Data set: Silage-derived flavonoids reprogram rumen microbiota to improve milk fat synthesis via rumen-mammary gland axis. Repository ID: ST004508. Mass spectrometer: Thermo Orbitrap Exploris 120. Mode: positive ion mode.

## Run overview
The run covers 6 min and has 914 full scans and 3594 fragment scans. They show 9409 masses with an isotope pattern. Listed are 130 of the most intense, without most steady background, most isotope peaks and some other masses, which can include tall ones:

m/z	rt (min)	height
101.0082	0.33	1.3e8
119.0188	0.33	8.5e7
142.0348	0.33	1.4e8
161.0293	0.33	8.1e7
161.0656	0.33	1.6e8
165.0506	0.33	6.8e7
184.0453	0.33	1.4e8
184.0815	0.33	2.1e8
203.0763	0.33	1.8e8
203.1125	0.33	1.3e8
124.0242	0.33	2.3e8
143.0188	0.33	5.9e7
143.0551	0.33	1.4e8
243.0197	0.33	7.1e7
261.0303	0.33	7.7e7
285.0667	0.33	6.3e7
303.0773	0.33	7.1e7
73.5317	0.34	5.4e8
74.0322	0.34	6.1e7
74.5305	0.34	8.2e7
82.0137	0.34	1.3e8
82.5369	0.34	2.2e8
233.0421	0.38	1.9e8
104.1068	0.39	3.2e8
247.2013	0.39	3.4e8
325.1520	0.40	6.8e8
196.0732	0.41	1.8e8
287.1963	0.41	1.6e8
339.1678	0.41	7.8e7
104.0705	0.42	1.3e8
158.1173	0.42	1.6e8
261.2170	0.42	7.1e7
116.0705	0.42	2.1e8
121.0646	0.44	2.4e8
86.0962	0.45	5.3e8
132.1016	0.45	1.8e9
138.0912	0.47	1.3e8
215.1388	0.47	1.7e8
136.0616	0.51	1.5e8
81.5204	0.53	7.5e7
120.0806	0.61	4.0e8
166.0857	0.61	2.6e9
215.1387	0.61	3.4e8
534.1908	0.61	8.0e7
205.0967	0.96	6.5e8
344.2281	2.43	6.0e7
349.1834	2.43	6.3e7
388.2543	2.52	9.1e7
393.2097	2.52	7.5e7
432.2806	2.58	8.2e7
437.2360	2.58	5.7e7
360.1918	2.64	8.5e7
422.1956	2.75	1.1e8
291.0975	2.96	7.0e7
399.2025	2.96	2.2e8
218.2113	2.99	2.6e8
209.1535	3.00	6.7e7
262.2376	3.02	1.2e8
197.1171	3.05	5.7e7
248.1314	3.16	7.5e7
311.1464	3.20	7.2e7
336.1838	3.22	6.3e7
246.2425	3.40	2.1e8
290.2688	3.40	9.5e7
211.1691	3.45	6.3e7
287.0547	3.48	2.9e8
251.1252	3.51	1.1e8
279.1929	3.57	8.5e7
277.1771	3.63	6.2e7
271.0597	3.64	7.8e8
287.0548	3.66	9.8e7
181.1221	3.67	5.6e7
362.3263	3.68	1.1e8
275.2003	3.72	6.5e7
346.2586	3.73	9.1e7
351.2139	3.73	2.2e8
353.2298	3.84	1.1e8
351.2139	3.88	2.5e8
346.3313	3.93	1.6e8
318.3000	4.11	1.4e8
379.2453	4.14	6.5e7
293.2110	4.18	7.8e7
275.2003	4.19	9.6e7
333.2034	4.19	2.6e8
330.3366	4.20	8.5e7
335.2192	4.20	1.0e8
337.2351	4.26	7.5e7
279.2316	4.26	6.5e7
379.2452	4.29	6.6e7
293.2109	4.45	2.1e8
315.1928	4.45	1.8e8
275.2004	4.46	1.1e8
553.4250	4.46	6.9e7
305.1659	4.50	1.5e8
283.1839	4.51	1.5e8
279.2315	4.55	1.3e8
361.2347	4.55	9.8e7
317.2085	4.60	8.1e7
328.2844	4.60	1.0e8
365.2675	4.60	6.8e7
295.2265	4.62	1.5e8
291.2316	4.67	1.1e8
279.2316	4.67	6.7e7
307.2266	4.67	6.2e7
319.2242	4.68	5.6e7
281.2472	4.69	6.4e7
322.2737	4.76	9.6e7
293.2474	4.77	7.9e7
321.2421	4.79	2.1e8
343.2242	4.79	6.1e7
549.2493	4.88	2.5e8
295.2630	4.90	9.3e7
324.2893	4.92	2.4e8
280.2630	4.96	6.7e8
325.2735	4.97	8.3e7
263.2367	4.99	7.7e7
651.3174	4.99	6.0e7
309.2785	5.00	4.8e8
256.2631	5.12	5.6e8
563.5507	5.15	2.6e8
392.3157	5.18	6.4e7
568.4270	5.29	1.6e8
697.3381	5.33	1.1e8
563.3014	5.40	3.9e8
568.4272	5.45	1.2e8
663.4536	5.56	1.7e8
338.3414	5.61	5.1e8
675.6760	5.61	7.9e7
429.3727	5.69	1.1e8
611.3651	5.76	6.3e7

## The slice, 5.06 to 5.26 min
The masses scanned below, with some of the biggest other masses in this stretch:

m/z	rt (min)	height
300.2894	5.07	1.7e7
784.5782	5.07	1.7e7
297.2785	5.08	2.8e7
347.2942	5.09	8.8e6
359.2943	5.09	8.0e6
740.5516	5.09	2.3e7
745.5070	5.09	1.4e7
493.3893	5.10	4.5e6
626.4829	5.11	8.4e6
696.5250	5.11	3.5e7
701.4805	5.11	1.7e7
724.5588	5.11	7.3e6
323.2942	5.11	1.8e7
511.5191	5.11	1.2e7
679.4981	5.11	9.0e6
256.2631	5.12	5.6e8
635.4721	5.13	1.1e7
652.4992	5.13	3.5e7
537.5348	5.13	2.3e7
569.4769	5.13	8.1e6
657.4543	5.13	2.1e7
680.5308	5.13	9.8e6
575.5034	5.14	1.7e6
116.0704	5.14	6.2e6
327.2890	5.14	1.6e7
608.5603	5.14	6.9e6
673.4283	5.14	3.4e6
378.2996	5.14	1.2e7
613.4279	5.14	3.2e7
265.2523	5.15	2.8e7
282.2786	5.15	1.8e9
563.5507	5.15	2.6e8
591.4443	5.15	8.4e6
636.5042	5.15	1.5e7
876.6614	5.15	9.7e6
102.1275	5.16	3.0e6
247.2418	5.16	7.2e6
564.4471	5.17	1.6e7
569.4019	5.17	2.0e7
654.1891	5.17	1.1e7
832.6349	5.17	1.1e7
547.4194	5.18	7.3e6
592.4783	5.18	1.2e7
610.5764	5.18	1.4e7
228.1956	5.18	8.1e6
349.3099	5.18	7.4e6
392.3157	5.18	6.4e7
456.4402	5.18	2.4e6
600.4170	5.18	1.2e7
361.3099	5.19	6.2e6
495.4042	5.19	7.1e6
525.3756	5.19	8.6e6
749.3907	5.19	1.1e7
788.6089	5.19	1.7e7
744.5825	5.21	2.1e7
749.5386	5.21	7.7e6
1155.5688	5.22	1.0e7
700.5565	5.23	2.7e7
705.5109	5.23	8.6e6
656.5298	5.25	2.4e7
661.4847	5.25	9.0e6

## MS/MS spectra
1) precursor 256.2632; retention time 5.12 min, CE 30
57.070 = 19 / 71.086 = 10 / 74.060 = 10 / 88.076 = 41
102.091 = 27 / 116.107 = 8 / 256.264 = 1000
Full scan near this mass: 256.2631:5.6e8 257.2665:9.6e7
Neutral formula C16H33NO ([M+H]+); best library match Palmitamide, SMILES CCCCCCCCCCCCCCCC(N)=O. In shorthand, FA 16:0 amide. The spectrum does not place double bonds or branches.
Annotated peaks:
- 57.070 C4H9+
- 71.086 C5H11+
- 74.060 C3H8NO+
- 88.076 C4H10NO+
- 102.091 C5H12NO+
- 116.107 C6H14NO+
- 256.264 C16H34NO+ (precursor)

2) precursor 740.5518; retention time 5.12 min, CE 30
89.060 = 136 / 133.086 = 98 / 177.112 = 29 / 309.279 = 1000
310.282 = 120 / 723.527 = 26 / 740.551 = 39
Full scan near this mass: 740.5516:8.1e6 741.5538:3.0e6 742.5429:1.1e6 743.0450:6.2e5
Ion C38H78NO12+, likely [M+NH4]+ of C38H74O12; structure open. Estimated probability 1.00. Class: Fatty Acyls.
Annotated peaks:
- 89.060 C4H9O2+
- 133.086 C6H13O3+
- 309.279 C20H37O2+
- 740.551 C38H78NO12+ (precursor)
Possible structures for C38H74O12 [M+NH4]+ (probability):
- CCCCCCCCC=CCCCCCCCC(=O)OCCOCCOCCOCCOCCOCCOCCOCCOCCOCCO (in silico) 0.22
- other 0.78

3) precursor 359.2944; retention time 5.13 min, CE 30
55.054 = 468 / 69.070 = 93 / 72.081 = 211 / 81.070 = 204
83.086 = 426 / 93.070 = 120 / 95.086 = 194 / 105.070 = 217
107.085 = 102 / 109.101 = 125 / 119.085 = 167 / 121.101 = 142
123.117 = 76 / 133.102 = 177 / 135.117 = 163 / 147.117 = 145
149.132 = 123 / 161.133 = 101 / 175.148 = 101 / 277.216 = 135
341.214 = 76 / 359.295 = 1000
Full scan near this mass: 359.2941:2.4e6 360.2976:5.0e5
Ion formula C24H39O2+; adduct and structure open. Estimated probability 0.99.
Annotated peaks:
- 55.054 C4H7+
- 69.070 C5H9+
- 81.070 C6H9+
- 83.086 C6H11+
- 93.070 C7H9+
- 95.086 C7H11+
- 105.070 C8H9+
- 107.085 C8H11+
- 109.101 C8H13+
- 119.085 C9H11+
- 121.101 C9H13+
- 123.117 C9H15+
- 133.102 C10H13+
- 135.117 C10H15+
- 147.117 C11H15+
- 149.132 C11H17+
- 161.133 C12H17+
- 175.148 C13H19+
- 277.216 C18H29O2+ loss of C6H10
- 359.295 C24H39O2+ (precursor)

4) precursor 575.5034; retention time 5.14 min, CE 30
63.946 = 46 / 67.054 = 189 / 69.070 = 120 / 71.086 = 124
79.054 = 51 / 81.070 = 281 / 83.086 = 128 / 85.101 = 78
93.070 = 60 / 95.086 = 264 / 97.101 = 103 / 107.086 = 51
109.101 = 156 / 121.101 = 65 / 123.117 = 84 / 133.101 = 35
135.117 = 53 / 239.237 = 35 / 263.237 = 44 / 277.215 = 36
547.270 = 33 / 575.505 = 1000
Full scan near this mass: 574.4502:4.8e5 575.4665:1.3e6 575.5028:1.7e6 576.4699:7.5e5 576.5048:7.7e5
Ion formula C37H67O4+; adduct and structure open. Estimated probability 1.00.
Annotated peaks:
- 67.054 C5H7+
- 69.070 C5H9+
- 71.086 C5H11+
- 79.054 C6H7+
- 81.070 C6H9+
- 83.086 C6H11+
- 85.101 C6H13+
- 93.070 C7H9+
- 95.086 C7H11+
- 97.101 C7H13+
- 107.086 C8H11+
- 109.101 C8H13+
- 121.101 C9H13+
- 123.117 C9H15+
- 133.101 C10H13+
- 135.117 C10H15+
- 239.237 C16H31O+
- 263.237 C18H31O+
- 277.215 C18H29O2+
- 575.505 C37H67O4+ (precursor)

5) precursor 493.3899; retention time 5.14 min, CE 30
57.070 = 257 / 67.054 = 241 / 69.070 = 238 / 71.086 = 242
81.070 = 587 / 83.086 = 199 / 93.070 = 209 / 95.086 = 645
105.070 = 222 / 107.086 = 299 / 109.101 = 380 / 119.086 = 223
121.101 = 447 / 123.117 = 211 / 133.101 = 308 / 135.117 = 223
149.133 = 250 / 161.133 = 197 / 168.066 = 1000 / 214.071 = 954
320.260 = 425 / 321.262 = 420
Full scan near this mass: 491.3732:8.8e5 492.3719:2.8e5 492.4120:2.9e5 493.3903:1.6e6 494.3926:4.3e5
Low-mass fragments fit 168.066 C8H10NO3+, 161.133 C12H17+, 149.133 C11H17+, 135.117 C10H15+, 133.101 C10H13+, 123.117 C9H15+, 121.101 C9H13+, 119.086 C9H11+, 109.101 C8H13+, 107.086 C8H11+, 105.070 C8H9+, 95.086 C7H11+, 93.070 C7H9+, 83.086 C6H11+, 81.070 C6H9+, 71.086 C5H11+, 69.070 C5H9+, 67.054 C5H7+, 57.070 C4H9+.

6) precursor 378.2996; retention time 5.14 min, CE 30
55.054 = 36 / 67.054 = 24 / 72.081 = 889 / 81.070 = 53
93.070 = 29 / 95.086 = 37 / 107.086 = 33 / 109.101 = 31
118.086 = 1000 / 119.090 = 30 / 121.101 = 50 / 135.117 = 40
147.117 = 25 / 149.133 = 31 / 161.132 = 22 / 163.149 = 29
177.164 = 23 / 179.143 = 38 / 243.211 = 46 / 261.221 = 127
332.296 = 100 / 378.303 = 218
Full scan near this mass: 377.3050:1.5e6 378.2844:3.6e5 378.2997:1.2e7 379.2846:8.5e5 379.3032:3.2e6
Ion formula C23H40NO3+; adduct and structure open. Estimated probability 1.00. Class: Carboxylic acids and derivatives.
Annotated peaks:
- 72.081 C4H10N+
- 81.070 C6H9+
- 118.086 C5H12NO2+
- 121.101 C9H13+
- 135.117 C10H15+
- 243.211 C18H27+
- 261.221 C18H29O+
- 378.303 C23H40NO3+ (precursor)

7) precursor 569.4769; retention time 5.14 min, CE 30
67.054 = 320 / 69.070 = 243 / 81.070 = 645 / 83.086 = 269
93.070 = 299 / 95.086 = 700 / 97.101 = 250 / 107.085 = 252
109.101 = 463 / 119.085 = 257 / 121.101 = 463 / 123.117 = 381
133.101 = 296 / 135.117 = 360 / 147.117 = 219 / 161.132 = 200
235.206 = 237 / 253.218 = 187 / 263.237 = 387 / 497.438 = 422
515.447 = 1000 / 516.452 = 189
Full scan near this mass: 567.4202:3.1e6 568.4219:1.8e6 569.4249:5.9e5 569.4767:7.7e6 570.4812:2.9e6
Formula C34H64O6 ([M+H]+), rings plus double bonds: 3. No structure assigned.
Annotated peaks:
- 67.054 C5H7+
- 69.070 C5H9+
- 81.070 C6H9+
- 83.086 C6H11+
- 93.070 C7H9+
- 95.086 C7H11+
- 97.101 C7H13+
- 107.085 C8H11+
- 109.101 C8H13+
- 119.085 C9H11+
- 121.101 C9H13+
- 123.117 C9H15+
- 133.101 C10H13+
- 135.117 C10H15+
- 147.117 C11H15+
- 161.132 C12H17+
- 235.206 C16H27O+
- 263.237 C18H31O+
- 515.447 C34H59O3+ loss of 3 H2O

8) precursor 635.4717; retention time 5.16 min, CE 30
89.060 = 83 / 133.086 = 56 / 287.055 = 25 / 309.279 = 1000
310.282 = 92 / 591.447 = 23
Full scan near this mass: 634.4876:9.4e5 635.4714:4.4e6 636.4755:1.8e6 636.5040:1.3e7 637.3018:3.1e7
[M+H]+ of C34H66O10; a weak lead is CCCCCCCCC=CCCCCCCCC(=O)OCCOCCOCCOCCOCCOCCOCCOCCO or something close to it. Estimated probability 0.66.
Annotated peaks:
- 309.279 C20H37O2+

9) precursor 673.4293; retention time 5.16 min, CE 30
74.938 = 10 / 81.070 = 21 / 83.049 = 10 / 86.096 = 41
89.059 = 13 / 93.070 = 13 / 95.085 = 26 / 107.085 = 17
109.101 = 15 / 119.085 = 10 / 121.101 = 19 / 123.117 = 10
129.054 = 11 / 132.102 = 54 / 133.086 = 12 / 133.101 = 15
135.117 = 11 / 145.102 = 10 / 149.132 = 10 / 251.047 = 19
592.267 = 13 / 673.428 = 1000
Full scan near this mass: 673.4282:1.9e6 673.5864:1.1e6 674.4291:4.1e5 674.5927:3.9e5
Elutes with scan 8, and the two masses fit one molecule, C34H66O10, as [M+H]+ there and [M+K]+ here. Going by this scan only: Low-mass fragments fit 149.132 C11H17+, 145.102 C11H13+, 135.117 C10H15+, 133.101 C10H13+, 132.102 C6H14NO2+, 129.054 C6H9O3+, 123.117 C9H15+, 121.101 C9H13+, 119.085 C9H11+, 109.101 C8H13+, 107.085 C8H11+, 95.085 C7H11+, 93.070 C7H9+, 89.059 C4H9O2+, 86.096 C5H12N+, 83.049 C5H7O+, 81.070 C6H9+. Often a marker: 89.059 (polyethylene glycol unit), 86.096 (leucine or isoleucine immonium); isomers are possible. Candidate ion formulas, none certain: C33H62N4O8P+ 0.19.

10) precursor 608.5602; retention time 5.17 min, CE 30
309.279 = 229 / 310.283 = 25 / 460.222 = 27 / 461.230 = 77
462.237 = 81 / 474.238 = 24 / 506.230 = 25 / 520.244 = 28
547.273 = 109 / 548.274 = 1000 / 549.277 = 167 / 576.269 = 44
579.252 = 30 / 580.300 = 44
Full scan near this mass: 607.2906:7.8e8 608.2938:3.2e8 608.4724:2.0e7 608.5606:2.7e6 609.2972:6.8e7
Best ion formula, uncertain: C38H74NO4+. The spectrum may be mixed.

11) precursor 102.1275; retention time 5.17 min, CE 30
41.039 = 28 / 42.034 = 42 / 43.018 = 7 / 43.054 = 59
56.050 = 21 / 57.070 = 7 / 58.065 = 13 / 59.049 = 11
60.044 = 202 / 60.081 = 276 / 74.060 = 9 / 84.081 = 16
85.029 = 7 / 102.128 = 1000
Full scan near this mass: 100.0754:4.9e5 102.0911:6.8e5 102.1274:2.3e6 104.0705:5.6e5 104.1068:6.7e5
Ion formula C6H16N+; adduct and structure open. Estimated probability 0.97.
Annotated peaks:
- 41.039 C3H5+
- 43.054 C3H7+ loss of C3H9N
- 58.065 C3H8N+ loss of C3H8
- 60.081 C3H10N+ loss of C3H6
- 102.128 C6H16N+ (precursor)

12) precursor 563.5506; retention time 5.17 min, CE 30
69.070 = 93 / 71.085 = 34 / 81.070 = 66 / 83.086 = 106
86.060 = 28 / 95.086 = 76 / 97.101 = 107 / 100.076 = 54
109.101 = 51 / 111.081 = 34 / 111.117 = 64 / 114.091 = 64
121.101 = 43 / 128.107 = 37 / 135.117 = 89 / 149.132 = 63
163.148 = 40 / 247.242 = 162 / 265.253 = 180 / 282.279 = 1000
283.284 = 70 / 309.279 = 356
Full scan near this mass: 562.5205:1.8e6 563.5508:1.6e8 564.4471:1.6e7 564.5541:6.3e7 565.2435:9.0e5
Ion formula C36H71N2O2+; adduct and structure open. Estimated probability 1.00.
Annotated peaks:
- 69.070 C5H9+
- 81.070 C6H9+
- 83.086 C6H11+
- 95.086 C7H11+
- 97.101 C7H13+
- 100.076 C5H10NO+
- 109.101 C8H13+
- 111.117 C8H15+
- 114.091 C6H12NO+
- 121.101 C9H13+
- 135.117 C10H15+
- 149.132 C11H17+
- 163.148 C12H19+
- 247.242 C18H31+
- 265.253 C18H33O+
- 282.279 C18H36NO+
- 309.279 C20H37O2+

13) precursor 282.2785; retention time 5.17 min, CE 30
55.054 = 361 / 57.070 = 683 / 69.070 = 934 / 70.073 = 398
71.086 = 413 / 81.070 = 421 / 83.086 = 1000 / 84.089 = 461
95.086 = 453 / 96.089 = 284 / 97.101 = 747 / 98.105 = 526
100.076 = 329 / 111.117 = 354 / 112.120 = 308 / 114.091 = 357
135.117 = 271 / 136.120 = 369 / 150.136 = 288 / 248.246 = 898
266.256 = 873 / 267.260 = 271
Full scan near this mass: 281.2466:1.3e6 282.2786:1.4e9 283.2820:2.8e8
Ion formula C18H36NO+; adduct and structure open. Estimated probability 0.94.
Annotated peaks:
- 55.054 C4H7+
- 57.070 C4H9+
- 69.070 C5H9+
- 71.086 C5H11+
- 81.070 C6H9+
- 83.086 C6H11+
- 95.086 C7H11+
- 97.101 C7H13+
- 100.076 C5H10NO+
- 111.117 C8H15+
- 114.091 C6H12NO+
- 135.117 C10H15+

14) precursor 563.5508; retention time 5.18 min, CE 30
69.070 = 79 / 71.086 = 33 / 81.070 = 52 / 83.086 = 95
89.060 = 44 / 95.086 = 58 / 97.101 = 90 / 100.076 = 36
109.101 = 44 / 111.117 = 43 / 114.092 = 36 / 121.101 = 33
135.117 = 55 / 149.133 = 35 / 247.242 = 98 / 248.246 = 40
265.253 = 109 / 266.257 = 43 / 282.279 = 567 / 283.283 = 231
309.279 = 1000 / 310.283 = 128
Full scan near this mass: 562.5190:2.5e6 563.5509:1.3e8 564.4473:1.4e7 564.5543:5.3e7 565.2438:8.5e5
Ion formula C36H71N2O2+; adduct and structure open. Estimated probability 0.91.
Annotated peaks:
- 69.070 C5H9+
- 81.070 C6H9+
- 83.086 C6H11+
- 95.086 C7H11+
- 97.101 C7H13+
- 109.101 C8H13+
- 111.117 C8H15+
- 135.117 C10H15+
- 247.242 C18H31+
- 265.253 C18H33O+
- 282.279 C18H36NO+
- 309.279 C20H37O2+

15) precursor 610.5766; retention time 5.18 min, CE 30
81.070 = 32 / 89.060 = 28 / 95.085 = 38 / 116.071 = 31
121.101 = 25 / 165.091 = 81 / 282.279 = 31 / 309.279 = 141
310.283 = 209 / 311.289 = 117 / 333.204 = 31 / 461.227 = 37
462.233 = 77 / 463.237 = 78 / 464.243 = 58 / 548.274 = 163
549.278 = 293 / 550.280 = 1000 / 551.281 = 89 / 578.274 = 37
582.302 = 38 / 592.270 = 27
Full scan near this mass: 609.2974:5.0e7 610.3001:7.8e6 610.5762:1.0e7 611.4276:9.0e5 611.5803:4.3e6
Best ion formula, uncertain: C38H76NO4+.

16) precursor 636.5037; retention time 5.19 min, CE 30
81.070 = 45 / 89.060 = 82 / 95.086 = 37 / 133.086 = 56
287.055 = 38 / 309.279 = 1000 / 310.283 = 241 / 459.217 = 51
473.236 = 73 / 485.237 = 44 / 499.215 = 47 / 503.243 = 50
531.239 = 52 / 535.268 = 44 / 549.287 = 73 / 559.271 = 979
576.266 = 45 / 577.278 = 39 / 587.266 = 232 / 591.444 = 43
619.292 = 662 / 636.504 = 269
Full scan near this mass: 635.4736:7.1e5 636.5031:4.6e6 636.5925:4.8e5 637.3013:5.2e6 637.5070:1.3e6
Best ion formula, uncertain: C34H70NO9+. Another ion of the same compound would help confirm this. Much of the strong signal is not assigned to this ion. The spectrum may be mixed.

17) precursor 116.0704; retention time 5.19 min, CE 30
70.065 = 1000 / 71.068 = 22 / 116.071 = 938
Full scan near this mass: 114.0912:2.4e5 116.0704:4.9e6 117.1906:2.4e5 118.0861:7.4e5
Proline, O=C(O)C1CCCN1; C5H9NO2, [M+H]+. No standard was run. Estimated probability 0.92.
Annotated peaks:
- 70.065 C4H8N+ pyrrolinium (proline/pyrrolidine immonium)
- 116.071 C5H10NO2+ (precursor)
Possible structures for C5H9NO2 [M+H]+ (probability):
- Proline, O=C(O)C1CCCN1 0.92
- other 0.08

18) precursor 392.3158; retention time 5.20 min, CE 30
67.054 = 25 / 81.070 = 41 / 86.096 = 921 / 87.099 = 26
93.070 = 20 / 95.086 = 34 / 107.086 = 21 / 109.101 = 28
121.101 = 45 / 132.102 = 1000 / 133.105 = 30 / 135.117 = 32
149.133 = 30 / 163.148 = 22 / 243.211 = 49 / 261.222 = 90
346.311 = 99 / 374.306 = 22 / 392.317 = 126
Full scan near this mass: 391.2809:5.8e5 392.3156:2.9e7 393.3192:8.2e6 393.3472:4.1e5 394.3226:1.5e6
C24H41NO3, seen as [M+H]+: FA 18:3 amide of leucine.
Annotated peaks:
- 81.070 C6H9+
- 86.096 C5H12N+
- 93.070 C7H9+
- 95.086 C7H11+
- 107.086 C8H11+
- 109.101 C8H13+
- 121.101 C9H13+
- 132.102 C6H14NO2+
- 135.117 C10H15+
- 149.133 C11H17+
- 163.148 C12H19+
- 243.211 C18H27+
- 261.222 C18H29O+
- 346.311 C23H40NO+ loss of CH2O2
- 374.306 C24H40NO2+ loss of H2O
- 392.317 C24H42NO3+ (precursor)

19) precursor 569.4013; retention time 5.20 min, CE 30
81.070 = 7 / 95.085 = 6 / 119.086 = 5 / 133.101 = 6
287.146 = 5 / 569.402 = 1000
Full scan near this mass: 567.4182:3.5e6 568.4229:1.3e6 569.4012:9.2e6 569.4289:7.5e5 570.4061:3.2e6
[M+Na]+ of C30H58O8; a weak lead is CCCCCCCCC=CCCCCCCCC(=O)OCCOCCOCCOCCOCCOCCO or something close to it. Another ion of the same compound would help confirm this. Estimated probability 0.70.
Annotated peaks:
- 81.070 C6H9+
- 95.085 C7H11+
- 119.086 C9H11+
- 133.101 C10H13+
- 287.146 C12H24NaO6+
- 569.402 C30H58NaO8+ (precursor)

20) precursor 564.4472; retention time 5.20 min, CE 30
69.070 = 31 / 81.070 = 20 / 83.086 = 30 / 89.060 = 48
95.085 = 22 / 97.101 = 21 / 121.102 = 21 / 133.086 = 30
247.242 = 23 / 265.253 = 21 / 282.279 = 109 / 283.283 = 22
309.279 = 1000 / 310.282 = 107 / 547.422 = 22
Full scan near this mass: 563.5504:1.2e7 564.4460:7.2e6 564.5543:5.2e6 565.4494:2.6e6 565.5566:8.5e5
Comes out with scan 19, and together they fit one molecule, C30H58O8, as [M+Na]+ there and [M+NH4]+ here. [M+NH4]+ of C30H58O8; a weak lead is CCCCCCCCC=CCCCCCCCC(=O)OCCOCCOCCOCCOCCOCCO or something close to it. Estimated probability 0.66. Class: Fatty Acyls.
Annotated peaks:
- 282.279 C18H36NO+
- 309.279 C20H37O2+

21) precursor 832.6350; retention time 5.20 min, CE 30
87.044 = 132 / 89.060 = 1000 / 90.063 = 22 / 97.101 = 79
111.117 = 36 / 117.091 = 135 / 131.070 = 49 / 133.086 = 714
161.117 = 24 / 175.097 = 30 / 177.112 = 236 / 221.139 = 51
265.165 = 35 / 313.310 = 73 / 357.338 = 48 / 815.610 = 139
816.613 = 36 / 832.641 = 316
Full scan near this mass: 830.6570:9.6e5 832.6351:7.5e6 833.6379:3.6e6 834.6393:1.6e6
Ion C42H90NO14+, likely [M+NH4]+ of C42H86O14; structure open. Estimated probability 0.94.
Annotated peaks:
- 87.044 C4H7O2+
- 89.060 C4H9O2+
- 97.101 C7H13+
- 117.091 C6H13O2+
- 131.070 C6H11O3+
- 133.086 C6H13O3+
- 177.112 C8H17O4+
- 221.139 C10H21O5+
- 313.310 C20H41O2+
- 357.338 C22H45O3+
- 815.610 C42H87O14+ loss of NH3
- 832.641 C42H90NO14+ (precursor)

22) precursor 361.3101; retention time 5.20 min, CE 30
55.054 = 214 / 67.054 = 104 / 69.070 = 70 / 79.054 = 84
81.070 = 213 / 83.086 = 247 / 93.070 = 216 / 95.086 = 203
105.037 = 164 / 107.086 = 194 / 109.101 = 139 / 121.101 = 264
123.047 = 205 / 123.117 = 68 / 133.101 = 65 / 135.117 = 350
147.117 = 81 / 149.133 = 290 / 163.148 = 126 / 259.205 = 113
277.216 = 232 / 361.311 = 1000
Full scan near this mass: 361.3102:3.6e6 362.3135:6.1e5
Ion formula C24H41O2+; adduct and structure open. Estimated probability 0.99.
Annotated peaks:
- 55.054 C4H7+
- 67.054 C5H7+
- 69.070 C5H9+
- 79.054 C6H7+
- 81.070 C6H9+
- 83.086 C6H11+
- 93.070 C7H9+
- 95.086 C7H11+
- 107.086 C8H11+
- 109.101 C8H13+
- 121.101 C9H13+
- 123.117 C9H15+
- 133.101 C10H13+
- 135.117 C10H15+
- 147.117 C11H15+
- 149.133 C11H17+
- 163.148 C12H19+
- 259.205 C18H27O+
- 277.216 C18H29O2+ loss of C6H12
- 361.311 C24H41O2+ (precursor)

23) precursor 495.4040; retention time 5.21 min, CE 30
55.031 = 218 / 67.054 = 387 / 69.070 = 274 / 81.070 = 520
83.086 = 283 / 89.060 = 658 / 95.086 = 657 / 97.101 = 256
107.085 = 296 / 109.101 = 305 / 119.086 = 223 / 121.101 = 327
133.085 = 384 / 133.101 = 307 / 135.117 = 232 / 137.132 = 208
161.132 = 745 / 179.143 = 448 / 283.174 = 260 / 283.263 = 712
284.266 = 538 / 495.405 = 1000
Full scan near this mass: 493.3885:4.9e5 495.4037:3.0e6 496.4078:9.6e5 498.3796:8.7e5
Low-mass fragments fit 161.132 C12H17+, 137.132 C10H17+, 135.117 C10H15+, 133.101 C10H13+, 121.101 C9H13+, 119.086 C9H11+, 109.101 C8H13+, 107.085 C8H11+, 97.101 C7H13+, 95.086 C7H11+, 89.060 C4H9O2+, 83.086 C6H11+, 81.070 C6H9+, 69.070 C5H9+, 67.054 C5H7+. Often a marker: 89.060 (polyethylene glycol unit); isomers are possible.

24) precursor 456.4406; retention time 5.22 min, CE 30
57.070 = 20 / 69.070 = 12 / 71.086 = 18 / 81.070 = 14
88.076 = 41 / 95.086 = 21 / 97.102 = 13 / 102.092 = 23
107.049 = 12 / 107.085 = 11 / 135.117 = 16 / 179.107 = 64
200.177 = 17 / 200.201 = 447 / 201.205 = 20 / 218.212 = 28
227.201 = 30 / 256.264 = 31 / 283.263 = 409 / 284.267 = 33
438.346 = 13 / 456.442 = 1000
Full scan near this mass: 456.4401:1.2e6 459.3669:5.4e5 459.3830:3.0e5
Best ion formula, uncertain: C28H58NO3+. Estimated probability 0.89.
Annotated peaks:
- 57.070 C4H9+
- 71.086 C5H11+
- 95.086 C7H11+
- 200.201 C12H26NO+
- 218.212 C12H28NO2+
- 227.201 C14H27O2+
- 256.264 C16H34NO+
- 283.263 C18H35O2+
- 456.442 C28H58NO3+ (precursor)

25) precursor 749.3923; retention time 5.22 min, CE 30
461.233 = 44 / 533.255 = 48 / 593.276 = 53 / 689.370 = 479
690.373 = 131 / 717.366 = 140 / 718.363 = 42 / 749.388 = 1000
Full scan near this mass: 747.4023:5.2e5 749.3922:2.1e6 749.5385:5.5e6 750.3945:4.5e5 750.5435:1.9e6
Mass differences fit C2H4O2 to 689.370. The spectrum may be mixed.

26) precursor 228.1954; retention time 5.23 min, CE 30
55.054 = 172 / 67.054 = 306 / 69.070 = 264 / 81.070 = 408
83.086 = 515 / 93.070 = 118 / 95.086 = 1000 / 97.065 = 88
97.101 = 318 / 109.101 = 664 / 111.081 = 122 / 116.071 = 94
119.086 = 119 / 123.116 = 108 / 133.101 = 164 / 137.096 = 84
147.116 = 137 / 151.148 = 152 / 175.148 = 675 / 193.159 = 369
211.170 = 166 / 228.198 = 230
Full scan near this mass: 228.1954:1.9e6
Ion formula C13H26NO2+; adduct and structure open. Estimated probability 1.00.
Annotated peaks:
- 55.054 C4H7+
- 67.054 C5H7+
- 69.070 C5H9+
- 81.070 C6H9+
- 83.086 C6H11+
- 93.070 C7H9+
- 95.086 C7H11+
- 97.065 C6H9O+
- 97.101 C7H13+
- 109.101 C8H13+
- 111.081 C7H11O+
- 116.071 C5H10NO2+
- 119.086 C9H11+
- 123.116 C9H15+
- 133.101 C10H13+
- 147.116 C11H15+
- 151.148 C11H19+ loss of C2H7NO2
- 175.148 C13H19+ loss of 2 H2O + NH3
- 193.159 C13H21O+ loss of H2O + NH3
- 211.170 C13H23O2+ loss of NH3
- 228.198 C13H26NO2+ (precursor)

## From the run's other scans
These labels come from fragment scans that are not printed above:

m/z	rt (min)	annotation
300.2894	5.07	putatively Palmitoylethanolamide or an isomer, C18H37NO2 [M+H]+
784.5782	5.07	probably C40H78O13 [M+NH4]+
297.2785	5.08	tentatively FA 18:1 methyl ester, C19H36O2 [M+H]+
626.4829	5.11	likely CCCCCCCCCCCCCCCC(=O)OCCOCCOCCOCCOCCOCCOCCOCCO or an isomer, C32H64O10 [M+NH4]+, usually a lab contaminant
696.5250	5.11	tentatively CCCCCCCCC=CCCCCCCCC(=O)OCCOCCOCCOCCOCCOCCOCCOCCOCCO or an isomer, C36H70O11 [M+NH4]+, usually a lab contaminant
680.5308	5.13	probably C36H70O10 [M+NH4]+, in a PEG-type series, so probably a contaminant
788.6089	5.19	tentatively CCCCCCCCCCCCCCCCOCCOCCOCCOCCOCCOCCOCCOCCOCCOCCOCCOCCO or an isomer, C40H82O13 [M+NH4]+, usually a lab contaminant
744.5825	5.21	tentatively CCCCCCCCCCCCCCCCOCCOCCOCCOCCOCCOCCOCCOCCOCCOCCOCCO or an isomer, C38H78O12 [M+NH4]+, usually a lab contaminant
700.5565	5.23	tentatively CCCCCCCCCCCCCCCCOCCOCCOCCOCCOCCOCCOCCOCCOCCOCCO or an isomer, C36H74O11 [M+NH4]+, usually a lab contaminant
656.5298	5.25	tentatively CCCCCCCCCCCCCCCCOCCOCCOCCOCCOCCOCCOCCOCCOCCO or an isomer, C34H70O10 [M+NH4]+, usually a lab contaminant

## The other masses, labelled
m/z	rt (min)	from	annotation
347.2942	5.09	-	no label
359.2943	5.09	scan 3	C24H39O2+
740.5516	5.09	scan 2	probably C38H74O12 [M+NH4]+
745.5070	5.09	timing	probably [M+Na]+ of the molecule that gives 740.5516 (C38H74O12)
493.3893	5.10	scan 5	no label
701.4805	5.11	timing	probably [M+Na]+ of the molecule that gives 696.5250 (C36H70O11), usually a lab contaminant
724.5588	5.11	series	probably a PEG-type polymer or detergent, one of a series 44.026 Da apart in neutral mass
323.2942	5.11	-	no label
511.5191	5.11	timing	probably [2M+H]+ of the molecule that gives 256.2631 (putatively Palmitamide or an isomer), usually a lab contaminant
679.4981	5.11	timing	probably [M+H]+ of the molecule that gives 696.5250 (C36H70O11), usually a lab contaminant
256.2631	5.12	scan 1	putatively Palmitamide or an isomer, C16H33NO [M+H]+, usually a lab contaminant
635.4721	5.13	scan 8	tentatively CCCCCCCCC=CCCCCCCCC(=O)OCCOCCOCCOCCOCCOCCOCCOCCO or an isomer, C34H66O10 [M+H]+, usually a lab contaminant
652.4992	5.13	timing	probably [M+NH4]+ of the molecule that gives 635.4721 (C34H66O10), usually a lab contaminant
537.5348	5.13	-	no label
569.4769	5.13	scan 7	probably C34H64O6 [M+H]+
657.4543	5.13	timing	probably [M+Na]+ of the molecule that gives 635.4721 (C34H66O10), usually a lab contaminant
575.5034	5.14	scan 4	C37H67O4+
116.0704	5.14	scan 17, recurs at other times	Proline, C5H9NO2 [M+H]+ (perhaps background, or a peak's tail)
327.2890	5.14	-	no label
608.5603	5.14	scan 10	tentatively C38H74NO4+ (the spectrum may be mixed)
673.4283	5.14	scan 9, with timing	probably [M+K]+ of the molecule that gives 635.4721 (C34H66O10), usually a lab contaminant
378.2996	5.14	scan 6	C23H40NO3+
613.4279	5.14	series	probably a PEG-type polymer or detergent, one of a series 44.026 Da apart in neutral mass
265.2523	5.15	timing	probably [M+H]+ of the molecule that gives 282.2786 (C18H32O)
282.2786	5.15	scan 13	C18H36NO+, which with 265.2523 and 247.2418 fits [M+NH4]+ of C18H32O
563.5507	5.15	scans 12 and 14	C36H71N2O2+
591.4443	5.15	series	probably a PEG-type polymer or detergent, one of a series 44.026 Da apart in neutral mass
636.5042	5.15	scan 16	tentatively C34H70NO9+ (the spectrum may be mixed), in a PEG-type series, so probably a contaminant
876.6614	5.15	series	probably a PEG-type polymer or detergent, one of a series 44.026 Da apart in neutral mass
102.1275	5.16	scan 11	C6H16N+
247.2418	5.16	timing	probably [M+H-H2O]+ of the molecule that gives 282.2786 (C18H32O)
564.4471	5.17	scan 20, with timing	probably [M+NH4]+ of the molecule that gives 569.4019 (tentatively CCCCCCCCC=CCCCCCCCC(=O)OCCOCCOCCOCCOCCOCCO or an isomer), usually a lab contaminant
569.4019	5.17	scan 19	tentatively CCCCCCCCC=CCCCCCCCC(=O)OCCOCCOCCOCCOCCOCCO or an isomer, C30H58O8 [M+Na]+, usually a lab contaminant
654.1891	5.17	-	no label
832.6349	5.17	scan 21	probably C42H86O14 [M+NH4]+, in a PEG-type series, so probably a contaminant
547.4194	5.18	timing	probably [M+H]+ of the molecule that gives 569.4019 (tentatively CCCCCCCCC=CCCCCCCCC(=O)OCCOCCOCCOCCOCCOCCO or an isomer), usually a lab contaminant
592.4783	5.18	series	probably a PEG-type polymer or detergent, one of a series 44.026 Da apart in neutral mass
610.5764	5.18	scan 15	tentatively C38H76NO4+
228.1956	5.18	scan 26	C13H26NO2+
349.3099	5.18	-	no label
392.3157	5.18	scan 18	putatively FA 18:3 amide of leucine, C24H41NO3 [M+H]+
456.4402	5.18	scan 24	tentatively C28H58NO3+
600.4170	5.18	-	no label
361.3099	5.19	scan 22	C24H41O2+
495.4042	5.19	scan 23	no label
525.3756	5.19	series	probably a PEG-type polymer or detergent, one of a series 44.026 Da apart in neutral mass
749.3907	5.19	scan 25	no label
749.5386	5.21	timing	probably [M+Na]+ of the molecule that gives 744.5825 (C38H78O12), usually a lab contaminant
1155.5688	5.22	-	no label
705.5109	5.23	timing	probably [M+Na]+ of the molecule that gives 700.5565 (C36H74O11), usually a lab contaminant
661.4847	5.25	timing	probably [M+Na]+ of the molecule that gives 656.5298 (tentatively CCCCCCCCCCCCCCCCOCCOCCOCCOCCOCCOCCOCCOCCOCCO or an isomer), usually a lab contaminant

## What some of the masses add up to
- At 5.09 min, 2 masses probably come from one molecule, C38H74O12: 740.5516 [M+NH4]+ and 745.5070 [M+Na]+.
- At 5.11 min, 3 masses probably come from one molecule, tentatively CCCCCCCCC=CCCCCCCCC(=O)OCCOCCOCCOCCOCCOCCOCCOCCOCCO or an isomer (C36H70O11), usually a lab contaminant: 696.5250 [M+NH4]+, 679.4981 [M+H]+ and 701.4805 [M+Na]+.
- At 5.12 min, 2 masses probably come from one molecule, putatively Palmitamide or an isomer (C16H33NO), usually a lab contaminant: 256.2631 [M+H]+ and 511.5191 [2M+H]+.
- At 5.13 min, 4 masses probably come from one molecule, tentatively CCCCCCCCC=CCCCCCCCC(=O)OCCOCCOCCOCCOCCOCCOCCOCCO or an isomer (C34H66O10), usually a lab contaminant: 635.4721 [M+H]+, 657.4543 [M+Na]+, 652.4992 [M+NH4]+ and 673.4283 [M+K]+.
- At 5.15 min, 3 masses probably come from one molecule, C18H32O: 282.2786 [M+NH4]+, 265.2523 [M+H]+ and 247.2418 [M+H-H2O]+.
- At 5.17 min, 3 masses probably come from one molecule, tentatively CCCCCCCCC=CCCCCCCCC(=O)OCCOCCOCCOCCOCCOCCO or an isomer (C30H58O8), usually a lab contaminant: 569.4019 [M+Na]+, 547.4194 [M+H]+ and 564.4471 [M+NH4]+.
- At 5.21 min, 2 masses probably come from one molecule, tentatively CCCCCCCCCCCCCCCCOCCOCCOCCOCCOCCOCCOCCOCCOCCOCCOCCO or an isomer (C38H78O12), usually a lab contaminant: 744.5825 [M+NH4]+ and 749.5386 [M+Na]+.
- At 5.23 min, 2 masses probably come from one molecule, tentatively CCCCCCCCCCCCCCCCOCCOCCOCCOCCOCCOCCOCCOCCOCCOCCO or an isomer (C36H74O11), usually a lab contaminant: 700.5565 [M+NH4]+ and 705.5109 [M+Na]+.
- At 5.25 min, 2 masses probably come from one molecule, tentatively CCCCCCCCCCCCCCCCOCCOCCOCCOCCOCCOCCOCCOCCOCCO or an isomer (C34H70O10), usually a lab contaminant: 656.5298 [M+NH4]+ and 661.4847 [M+Na]+.